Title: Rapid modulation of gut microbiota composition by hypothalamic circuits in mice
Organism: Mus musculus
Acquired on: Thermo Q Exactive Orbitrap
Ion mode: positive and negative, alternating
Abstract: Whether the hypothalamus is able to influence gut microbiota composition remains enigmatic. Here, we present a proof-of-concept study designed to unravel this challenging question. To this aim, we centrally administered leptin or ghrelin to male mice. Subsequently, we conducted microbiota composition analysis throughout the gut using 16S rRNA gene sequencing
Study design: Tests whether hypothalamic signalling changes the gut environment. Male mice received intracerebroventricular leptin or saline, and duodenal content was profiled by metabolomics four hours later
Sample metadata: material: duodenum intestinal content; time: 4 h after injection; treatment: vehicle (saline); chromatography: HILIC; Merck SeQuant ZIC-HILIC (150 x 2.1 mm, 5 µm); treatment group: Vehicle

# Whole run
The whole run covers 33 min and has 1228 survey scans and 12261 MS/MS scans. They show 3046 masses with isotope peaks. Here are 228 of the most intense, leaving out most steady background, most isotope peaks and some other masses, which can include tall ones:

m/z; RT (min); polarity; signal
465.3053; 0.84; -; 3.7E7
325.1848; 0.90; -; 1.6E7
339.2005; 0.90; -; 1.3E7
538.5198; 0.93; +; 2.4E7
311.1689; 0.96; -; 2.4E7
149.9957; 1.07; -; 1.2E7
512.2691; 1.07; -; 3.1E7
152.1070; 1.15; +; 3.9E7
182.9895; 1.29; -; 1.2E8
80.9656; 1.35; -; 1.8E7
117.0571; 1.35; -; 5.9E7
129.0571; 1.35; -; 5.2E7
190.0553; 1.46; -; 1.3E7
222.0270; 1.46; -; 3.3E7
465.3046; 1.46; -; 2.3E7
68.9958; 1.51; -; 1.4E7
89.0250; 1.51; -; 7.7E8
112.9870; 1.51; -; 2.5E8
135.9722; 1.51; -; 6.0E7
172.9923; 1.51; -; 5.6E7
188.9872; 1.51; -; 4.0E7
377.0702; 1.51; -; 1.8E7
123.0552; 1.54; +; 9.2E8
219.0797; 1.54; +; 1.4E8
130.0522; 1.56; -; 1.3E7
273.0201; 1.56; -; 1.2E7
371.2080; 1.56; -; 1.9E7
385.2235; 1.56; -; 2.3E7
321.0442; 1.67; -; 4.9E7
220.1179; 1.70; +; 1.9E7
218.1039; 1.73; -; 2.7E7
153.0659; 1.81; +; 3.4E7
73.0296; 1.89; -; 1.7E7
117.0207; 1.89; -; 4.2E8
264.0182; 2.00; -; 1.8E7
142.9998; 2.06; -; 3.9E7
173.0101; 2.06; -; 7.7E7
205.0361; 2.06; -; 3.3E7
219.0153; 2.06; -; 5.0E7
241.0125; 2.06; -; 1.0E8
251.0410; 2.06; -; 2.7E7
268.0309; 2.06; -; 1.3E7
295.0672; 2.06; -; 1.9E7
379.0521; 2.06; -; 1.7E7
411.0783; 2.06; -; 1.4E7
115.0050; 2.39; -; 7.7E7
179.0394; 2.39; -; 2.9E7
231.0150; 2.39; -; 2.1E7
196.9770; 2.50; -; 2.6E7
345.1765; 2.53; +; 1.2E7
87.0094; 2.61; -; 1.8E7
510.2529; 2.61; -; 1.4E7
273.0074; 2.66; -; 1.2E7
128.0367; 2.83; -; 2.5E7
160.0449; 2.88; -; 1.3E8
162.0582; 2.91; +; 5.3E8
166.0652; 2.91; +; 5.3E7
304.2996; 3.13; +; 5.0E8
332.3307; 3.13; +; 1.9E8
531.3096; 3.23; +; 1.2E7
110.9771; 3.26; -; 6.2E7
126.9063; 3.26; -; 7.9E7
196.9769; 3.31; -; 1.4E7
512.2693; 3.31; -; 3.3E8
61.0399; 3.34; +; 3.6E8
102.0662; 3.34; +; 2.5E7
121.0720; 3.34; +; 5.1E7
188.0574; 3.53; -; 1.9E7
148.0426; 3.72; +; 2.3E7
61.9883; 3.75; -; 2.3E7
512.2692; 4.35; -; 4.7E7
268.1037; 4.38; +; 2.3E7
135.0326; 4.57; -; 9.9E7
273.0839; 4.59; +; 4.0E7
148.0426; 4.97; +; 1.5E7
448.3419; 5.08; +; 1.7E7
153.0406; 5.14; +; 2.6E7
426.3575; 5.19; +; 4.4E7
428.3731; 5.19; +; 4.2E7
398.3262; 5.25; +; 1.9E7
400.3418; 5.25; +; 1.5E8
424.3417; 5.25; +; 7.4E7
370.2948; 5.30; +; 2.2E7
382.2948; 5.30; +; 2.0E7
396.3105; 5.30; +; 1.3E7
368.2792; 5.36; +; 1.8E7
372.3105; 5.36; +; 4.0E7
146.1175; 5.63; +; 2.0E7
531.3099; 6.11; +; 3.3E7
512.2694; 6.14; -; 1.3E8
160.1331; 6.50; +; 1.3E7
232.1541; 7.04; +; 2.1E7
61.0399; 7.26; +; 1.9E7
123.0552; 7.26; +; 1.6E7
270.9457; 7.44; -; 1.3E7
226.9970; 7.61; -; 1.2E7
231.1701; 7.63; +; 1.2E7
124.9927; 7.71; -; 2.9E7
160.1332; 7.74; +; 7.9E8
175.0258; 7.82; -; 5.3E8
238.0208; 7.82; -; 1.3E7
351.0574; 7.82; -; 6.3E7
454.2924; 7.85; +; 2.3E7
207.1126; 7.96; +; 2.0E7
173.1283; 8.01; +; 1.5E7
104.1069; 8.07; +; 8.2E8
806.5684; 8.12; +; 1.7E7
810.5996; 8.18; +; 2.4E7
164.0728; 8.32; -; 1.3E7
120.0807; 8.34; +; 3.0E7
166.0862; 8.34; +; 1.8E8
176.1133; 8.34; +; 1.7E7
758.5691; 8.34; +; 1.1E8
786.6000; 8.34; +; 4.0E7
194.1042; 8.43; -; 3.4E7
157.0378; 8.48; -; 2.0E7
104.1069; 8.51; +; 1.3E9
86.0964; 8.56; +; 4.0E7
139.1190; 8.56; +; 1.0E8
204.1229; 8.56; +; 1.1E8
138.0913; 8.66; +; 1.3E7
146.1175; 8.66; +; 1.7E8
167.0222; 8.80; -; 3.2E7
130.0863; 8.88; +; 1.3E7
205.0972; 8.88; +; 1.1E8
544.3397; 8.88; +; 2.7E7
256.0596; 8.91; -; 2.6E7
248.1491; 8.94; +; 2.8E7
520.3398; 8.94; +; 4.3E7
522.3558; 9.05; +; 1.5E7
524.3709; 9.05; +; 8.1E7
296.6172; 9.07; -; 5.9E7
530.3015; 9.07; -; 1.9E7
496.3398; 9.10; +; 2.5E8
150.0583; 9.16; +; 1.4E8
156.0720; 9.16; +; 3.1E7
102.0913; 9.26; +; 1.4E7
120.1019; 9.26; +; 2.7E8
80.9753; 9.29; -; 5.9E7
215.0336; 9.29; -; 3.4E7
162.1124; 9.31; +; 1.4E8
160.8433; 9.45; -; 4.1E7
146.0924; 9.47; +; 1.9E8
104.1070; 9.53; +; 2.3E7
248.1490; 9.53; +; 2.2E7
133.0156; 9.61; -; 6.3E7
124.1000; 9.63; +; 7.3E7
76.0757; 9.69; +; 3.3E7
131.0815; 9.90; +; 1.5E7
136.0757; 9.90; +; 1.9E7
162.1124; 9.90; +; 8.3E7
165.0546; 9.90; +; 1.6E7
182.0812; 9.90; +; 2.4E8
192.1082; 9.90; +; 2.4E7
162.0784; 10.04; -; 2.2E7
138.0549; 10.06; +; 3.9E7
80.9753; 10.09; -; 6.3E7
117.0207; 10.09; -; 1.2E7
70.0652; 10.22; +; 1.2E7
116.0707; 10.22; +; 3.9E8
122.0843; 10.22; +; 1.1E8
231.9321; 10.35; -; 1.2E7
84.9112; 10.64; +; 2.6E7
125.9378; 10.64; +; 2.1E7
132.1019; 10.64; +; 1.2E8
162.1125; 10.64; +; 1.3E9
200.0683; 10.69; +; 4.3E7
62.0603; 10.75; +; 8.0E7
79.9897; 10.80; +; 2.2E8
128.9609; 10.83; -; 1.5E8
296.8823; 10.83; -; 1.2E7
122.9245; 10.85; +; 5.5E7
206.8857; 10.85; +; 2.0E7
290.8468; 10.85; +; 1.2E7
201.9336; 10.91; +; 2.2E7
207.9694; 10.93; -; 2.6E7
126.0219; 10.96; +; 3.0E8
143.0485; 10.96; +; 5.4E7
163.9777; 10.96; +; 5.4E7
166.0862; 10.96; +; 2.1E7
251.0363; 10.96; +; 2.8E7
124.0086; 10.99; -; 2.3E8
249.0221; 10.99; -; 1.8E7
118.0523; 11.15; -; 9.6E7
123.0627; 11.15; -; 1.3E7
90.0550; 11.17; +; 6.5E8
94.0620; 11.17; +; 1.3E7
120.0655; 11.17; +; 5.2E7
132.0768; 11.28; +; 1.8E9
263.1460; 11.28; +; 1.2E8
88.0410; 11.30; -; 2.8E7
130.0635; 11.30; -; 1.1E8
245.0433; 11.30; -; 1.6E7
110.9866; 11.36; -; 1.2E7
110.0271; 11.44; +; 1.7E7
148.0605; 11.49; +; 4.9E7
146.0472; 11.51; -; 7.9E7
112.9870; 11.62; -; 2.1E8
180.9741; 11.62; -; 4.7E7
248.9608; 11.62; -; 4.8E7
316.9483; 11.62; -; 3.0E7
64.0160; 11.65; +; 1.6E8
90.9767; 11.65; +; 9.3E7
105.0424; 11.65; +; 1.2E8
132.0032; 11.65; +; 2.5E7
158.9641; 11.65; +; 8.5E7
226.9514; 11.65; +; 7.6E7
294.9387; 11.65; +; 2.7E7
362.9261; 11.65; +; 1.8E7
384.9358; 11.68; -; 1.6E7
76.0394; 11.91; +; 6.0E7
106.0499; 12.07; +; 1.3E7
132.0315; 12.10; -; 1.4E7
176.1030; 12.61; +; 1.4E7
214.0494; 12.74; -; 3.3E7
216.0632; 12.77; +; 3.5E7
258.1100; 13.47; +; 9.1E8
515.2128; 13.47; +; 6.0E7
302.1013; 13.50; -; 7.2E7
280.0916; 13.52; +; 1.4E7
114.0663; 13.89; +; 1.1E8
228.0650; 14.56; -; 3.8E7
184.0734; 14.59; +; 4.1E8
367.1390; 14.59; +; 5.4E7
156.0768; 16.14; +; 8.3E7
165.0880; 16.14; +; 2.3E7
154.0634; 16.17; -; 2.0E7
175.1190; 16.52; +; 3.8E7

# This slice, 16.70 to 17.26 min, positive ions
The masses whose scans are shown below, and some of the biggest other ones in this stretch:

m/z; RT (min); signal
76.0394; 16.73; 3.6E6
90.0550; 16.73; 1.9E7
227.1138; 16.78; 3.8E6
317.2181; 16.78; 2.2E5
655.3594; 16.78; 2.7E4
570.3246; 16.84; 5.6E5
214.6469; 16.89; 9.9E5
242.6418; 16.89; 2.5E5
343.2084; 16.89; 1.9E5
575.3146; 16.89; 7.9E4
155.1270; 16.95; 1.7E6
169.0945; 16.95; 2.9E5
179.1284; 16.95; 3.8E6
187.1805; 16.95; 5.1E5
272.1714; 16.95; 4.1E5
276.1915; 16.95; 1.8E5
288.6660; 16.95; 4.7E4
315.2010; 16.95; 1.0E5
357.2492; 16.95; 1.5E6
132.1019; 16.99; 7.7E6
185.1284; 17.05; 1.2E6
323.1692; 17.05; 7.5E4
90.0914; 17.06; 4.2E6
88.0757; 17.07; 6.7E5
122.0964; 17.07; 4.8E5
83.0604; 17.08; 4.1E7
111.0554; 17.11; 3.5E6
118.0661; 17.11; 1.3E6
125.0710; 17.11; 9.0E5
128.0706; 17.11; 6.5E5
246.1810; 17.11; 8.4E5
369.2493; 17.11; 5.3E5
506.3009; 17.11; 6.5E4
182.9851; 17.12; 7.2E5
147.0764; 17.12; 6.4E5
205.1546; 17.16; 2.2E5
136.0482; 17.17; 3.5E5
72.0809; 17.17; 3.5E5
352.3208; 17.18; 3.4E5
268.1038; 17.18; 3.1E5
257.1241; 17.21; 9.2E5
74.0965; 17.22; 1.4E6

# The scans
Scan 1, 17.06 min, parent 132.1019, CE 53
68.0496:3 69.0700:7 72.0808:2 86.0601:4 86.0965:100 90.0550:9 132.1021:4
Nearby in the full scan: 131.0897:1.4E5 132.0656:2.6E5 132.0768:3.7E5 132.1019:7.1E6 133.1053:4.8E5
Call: [M+H]+ of C6H13NO2; a weak lead is Leucine, CC(C)CC(N)C(=O)O or something close to it. Estimated probability 0.54. Likely class: Carboxylic acids and derivatives.
Peak formulas, by exact mass:
  132.1021: C6H14NO2+ precursor
  90.0550: C3H8NO2+
  86.0965: C5H12N+
  86.0601: C4H8NO+
  69.0700: C5H9+

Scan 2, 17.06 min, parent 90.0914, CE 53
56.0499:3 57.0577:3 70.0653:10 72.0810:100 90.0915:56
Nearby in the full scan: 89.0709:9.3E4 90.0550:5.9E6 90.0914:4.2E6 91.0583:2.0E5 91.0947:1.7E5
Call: [M+H]+ of C4H11NO, probably Dimethylethanolamine, CN(C)CCO. Estimated probability 0.77. Likely class: Organonitrogen compounds. The spectrum may be mixed.
Peak formulas, by exact mass:
  90.0915: C4H12NO+ precursor
  72.0810: C4H10N+
Chance of each structure for C4H11NO [M+H]+:
  Dimethylethanolamine, CN(C)CCO (77%)
  none of these (23%)

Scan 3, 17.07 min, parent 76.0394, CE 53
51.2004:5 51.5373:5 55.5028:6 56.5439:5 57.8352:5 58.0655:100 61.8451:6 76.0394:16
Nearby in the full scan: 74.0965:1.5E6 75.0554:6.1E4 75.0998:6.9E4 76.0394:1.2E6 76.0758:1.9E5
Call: Ion formula C2H6NO2+; adduct and structure open. This scan alone may not settle the call. Some main peaks are unassigned, so the spectrum may be mixed.

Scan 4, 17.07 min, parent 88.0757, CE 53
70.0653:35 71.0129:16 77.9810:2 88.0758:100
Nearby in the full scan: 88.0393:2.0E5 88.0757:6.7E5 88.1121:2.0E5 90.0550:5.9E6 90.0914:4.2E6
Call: C4H10NO+; most likely C4H9NO as [M+H]+. No structure assigned. Estimated probability 0.77.
Peak formulas, by exact mass:
  88.0758: C4H10NO+ precursor
  70.0653: C4H8N+
Chance of each structure for C4H9NO [M+H]+:
  2-(1-Aziridinyl)ethanol, OCCN1CC1 (26%)
  3-aminobut-3-en-2-ol, C=C(N)C(C)O (5%)
  (1-methylaziridin-2-yl)methanol, CN1CC1CO (3%)
  none of these (66%)

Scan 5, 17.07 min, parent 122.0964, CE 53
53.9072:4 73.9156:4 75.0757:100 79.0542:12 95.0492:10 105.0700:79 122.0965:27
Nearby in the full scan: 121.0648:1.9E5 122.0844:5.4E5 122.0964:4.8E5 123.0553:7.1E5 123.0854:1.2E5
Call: Ion formula C8H12N+; adduct and structure open. The spectrum may be mixed.

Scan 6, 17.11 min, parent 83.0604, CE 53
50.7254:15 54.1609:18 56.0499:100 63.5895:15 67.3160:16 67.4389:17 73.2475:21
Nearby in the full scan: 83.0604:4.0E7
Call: Ion formula C4H7N2+; adduct and structure open. This scan alone may not settle the call. Some main peaks are unassigned, so the spectrum may be mixed.

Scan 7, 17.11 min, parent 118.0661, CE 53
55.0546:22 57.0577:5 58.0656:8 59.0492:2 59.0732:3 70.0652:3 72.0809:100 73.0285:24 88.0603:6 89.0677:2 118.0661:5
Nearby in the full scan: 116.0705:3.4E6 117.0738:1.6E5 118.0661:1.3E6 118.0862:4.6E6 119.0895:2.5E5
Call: No confident formula. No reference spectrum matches. The spectrum may be mixed.

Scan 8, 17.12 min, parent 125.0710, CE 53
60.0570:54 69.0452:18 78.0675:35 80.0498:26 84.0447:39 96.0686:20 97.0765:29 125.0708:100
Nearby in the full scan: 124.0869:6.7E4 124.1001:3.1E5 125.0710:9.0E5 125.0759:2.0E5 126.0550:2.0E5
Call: Best ion formula, uncertain: C6H9N2O+. Estimated probability 0.73.
Peak formulas, by exact mass:
  125.0708: C6H9N2O+ precursor
  97.0765: C5H9N2+
  84.0447: C4H6NO+
  80.0498: C5H6N+
  69.0452: C3H5N2+

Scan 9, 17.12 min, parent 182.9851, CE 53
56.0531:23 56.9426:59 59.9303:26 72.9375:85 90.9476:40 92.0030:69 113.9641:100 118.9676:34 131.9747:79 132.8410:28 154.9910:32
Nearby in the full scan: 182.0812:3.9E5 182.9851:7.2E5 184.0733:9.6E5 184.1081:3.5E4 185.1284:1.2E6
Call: Likely inorganic or metal-containing ion. Estimated probability 0.80.

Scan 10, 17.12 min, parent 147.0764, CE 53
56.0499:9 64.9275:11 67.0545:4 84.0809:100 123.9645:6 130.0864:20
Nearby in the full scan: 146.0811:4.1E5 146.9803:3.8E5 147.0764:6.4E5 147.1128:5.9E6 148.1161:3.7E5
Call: Ion formula C5H11N2O3+; adduct and structure open. The spectrum may be mixed.

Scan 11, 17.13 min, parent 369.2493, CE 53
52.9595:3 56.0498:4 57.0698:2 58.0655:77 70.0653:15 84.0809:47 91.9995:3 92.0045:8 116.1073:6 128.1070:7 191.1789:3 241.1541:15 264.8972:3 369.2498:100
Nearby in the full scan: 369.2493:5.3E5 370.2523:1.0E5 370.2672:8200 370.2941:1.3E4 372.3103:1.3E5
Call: Best ion formula, uncertain: C18H33N4O4+. Estimated probability 0.77.
Peak formulas, by exact mass:
  369.2498: C18H33N4O4+ precursor
  241.1541: C12H21N2O3+
  191.1789: C14H23+
  128.1070: C7H14NO+
  116.1073: C6H14NO+
  84.0809: C5H10N+
  70.0653: C4H8N+
  58.0655: C3H8N+
  56.0498: C3H6N+

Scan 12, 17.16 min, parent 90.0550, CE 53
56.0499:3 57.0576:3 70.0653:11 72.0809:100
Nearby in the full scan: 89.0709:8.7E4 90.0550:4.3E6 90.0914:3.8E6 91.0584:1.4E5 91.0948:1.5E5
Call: Ion formula C3H8NO2+; adduct and structure open. Some main peaks are unassigned, so the spectrum may be mixed.

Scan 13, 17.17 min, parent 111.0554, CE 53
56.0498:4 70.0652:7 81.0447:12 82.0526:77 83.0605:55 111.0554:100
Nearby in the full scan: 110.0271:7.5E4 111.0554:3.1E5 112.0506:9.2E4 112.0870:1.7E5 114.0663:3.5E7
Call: [M+H]+ of C5H6N2O, probably Imidazole-4-acetaldehyde, O=CCc1c[nH]cn1. Estimated probability 0.82. Likely class: Azoles.
Peak formulas, by exact mass:
  111.0554: C5H7N2O+ precursor
  83.0605: C4H7N2+
  81.0447: C4H5N2+
  56.0498: C3H6N+
Chance of each structure for C5H6N2O [M+H]+:
  Imidazole-4-acetaldehyde, O=CCc1c[nH]cn1 (82%)
  none of these (18%)

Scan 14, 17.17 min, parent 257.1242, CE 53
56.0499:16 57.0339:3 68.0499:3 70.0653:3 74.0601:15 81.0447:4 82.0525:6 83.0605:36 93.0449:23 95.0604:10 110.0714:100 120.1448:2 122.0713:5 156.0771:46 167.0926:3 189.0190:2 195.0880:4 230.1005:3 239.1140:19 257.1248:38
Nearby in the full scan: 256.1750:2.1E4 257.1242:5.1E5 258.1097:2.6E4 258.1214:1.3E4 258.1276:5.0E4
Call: [M+H]+ of C10H16N4O4; probably Thr-His, CC(O)C(N)C(=O)NC(Cc1cnc[nH]1)C(=O)O or a near isomer. Estimated probability 0.71. Likely class: Carboxylic acids and derivatives.
Peak formulas, by exact mass:
  257.1248: C10H17N4O4+ precursor
  239.1140: C10H15N4O3+
  195.0880: C8H11N4O2+
  156.0771: C6H10N3O2+
  122.0713: C6H8N3+
  110.0714: C5H8N3+
  95.0604: C5H7N2+
  93.0449: C5H5N2+
  83.0605: C4H7N2+
  81.0447: C4H5N2+
  74.0601: C3H8NO+
  56.0499: C3H6N+

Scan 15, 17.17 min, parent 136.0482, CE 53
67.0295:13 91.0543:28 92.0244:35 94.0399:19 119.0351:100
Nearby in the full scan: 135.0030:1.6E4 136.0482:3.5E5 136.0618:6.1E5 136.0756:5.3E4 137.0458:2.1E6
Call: Ion formula C4H7N3NaO+; adduct and structure open. Another ion of the same compound would help confirm this. The spectrum may be mixed.

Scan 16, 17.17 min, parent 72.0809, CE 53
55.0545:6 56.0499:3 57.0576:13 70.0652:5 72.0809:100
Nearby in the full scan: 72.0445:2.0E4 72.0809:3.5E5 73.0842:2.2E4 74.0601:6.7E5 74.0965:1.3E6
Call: Ion formula C4H10N+; adduct and structure open. Estimated probability 1.00.
Peak formulas, by exact mass:
  72.0809: C4H10N+ precursor
  56.0499: C3H6N+
  55.0545: C4H7+

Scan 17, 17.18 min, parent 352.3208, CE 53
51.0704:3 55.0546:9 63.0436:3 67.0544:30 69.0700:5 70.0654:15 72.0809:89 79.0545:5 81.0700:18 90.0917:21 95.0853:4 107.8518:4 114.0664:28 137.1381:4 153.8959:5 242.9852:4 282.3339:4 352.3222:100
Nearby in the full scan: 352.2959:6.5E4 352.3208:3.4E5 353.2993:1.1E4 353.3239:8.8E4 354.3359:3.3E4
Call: [M+H]+ of C22H41NO2; a weak lead is 2-(dimethylamino)ethyl (9Z,12Z)-octadeca-9,12-dienoate, CCCCCC=CCC=CCCCCCCCC(=O)OCCN(C)C or something close to it. Estimated probability 0.55. Likely class: Fatty Acyls.
Peak formulas, by exact mass:
  352.3222: C22H42NO2+ precursor
  95.0853: C7H11+
  90.0917: C4H12NO+
  81.0700: C6H9+
  79.0545: C6H7+
  72.0809: C4H10N+
  70.0654: C4H8N+
  69.0700: C5H9+
  67.0544: C5H7+
  55.0546: C4H7+

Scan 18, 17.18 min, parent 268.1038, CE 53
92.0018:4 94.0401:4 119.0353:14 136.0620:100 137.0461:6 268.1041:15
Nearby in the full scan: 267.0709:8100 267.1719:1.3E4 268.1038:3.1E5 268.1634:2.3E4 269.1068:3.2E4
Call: [M+H]+ of C10H13N5O4, probably Adenosine, Nc1ncnc2c1ncn2C1OC(CO)C(O)C1O. Estimated probability 0.84. Likely class: Purine nucleosides.
Peak formulas, by exact mass:
  268.1041: C10H14N5O4+ precursor
  137.0461: C5H5N4O+
  136.0620: C5H6N5+ protonated adenine
  119.0353: C5H3N4+
  94.0401: C4H4N3+
Chance of each structure for C10H13N5O4 [M+H]+:
  Adenosine, Nc1ncnc2c1ncn2C1OC(CO)C(O)C1O (84%)
  none of these (16%)

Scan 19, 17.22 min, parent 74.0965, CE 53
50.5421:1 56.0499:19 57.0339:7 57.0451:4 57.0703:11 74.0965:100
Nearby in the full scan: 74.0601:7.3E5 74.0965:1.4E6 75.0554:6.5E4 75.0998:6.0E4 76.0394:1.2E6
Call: Best ion formula, uncertain: C4H12N+.

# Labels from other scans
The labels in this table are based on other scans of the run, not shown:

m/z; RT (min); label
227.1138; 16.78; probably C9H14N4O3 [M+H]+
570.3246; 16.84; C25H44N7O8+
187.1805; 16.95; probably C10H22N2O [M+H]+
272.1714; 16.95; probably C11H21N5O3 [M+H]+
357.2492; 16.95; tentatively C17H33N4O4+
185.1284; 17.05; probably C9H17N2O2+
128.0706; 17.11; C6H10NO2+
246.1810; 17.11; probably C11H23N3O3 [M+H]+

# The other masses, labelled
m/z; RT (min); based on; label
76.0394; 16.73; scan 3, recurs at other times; probably C2H6NO2+ (the spectrum may be mixed) (perhaps background, or a peak's tail)
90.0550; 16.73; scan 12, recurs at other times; probably C3H8NO2+ (the spectrum may be mixed) (perhaps background, or a peak's tail)
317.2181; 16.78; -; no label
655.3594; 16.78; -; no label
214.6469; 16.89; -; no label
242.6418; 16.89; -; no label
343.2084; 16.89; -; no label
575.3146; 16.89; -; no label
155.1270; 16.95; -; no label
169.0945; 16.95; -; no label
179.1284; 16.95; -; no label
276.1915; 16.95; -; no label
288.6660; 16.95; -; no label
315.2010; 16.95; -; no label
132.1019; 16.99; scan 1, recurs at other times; tentatively Leucine or an isomer, C6H13NO2 [M+H]+ (perhaps background, or a peak's tail)
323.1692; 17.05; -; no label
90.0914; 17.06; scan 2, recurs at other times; likely Dimethylethanolamine, C4H11NO [M+H]+ (the spectrum may be mixed) (perhaps background, or a peak's tail)
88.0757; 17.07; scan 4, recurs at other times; probably C4H9NO [M+H]+ (perhaps background, or a peak's tail)
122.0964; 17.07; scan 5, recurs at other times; probably C8H12N+ (the spectrum may be mixed) (perhaps background, or a peak's tail)
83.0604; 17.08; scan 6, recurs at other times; probably C4H7N2+ (the spectrum may be mixed) (perhaps background, or a peak's tail)
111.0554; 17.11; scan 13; likely Imidazole-4-acetaldehyde, C5H6N2O [M+H]+
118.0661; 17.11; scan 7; no label
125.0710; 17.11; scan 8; tentatively C6H9N2O+
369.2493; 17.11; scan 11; tentatively C18H33N4O4+
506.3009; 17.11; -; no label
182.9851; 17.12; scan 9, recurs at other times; probably an inorganic or metal-containing ion (perhaps background, or a peak's tail)
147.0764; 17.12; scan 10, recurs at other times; probably C5H11N2O3+ (the spectrum may be mixed) (perhaps background, or a peak's tail)
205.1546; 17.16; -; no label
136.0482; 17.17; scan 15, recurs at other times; probably C4H7N3NaO+ (the spectrum may be mixed) (perhaps background, or a peak's tail)
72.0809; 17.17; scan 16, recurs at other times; C4H10N+ (perhaps background, or a peak's tail)
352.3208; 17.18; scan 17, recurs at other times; tentatively 2-(dimethylamino)ethyl (9Z,12Z)-octadeca-9,12-dienoate or an isomer, C22H41NO2 [M+H]+ (perhaps background, or a peak's tail)
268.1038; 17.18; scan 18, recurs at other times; likely Adenosine, C10H13N5O4 [M+H]+ (perhaps background, or a peak's tail)
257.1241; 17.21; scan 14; likely Thr-His or an isomer, C10H16N4O4 [M+H]+
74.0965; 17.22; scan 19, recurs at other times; tentatively C4H12N+ (perhaps background, or a peak's tail)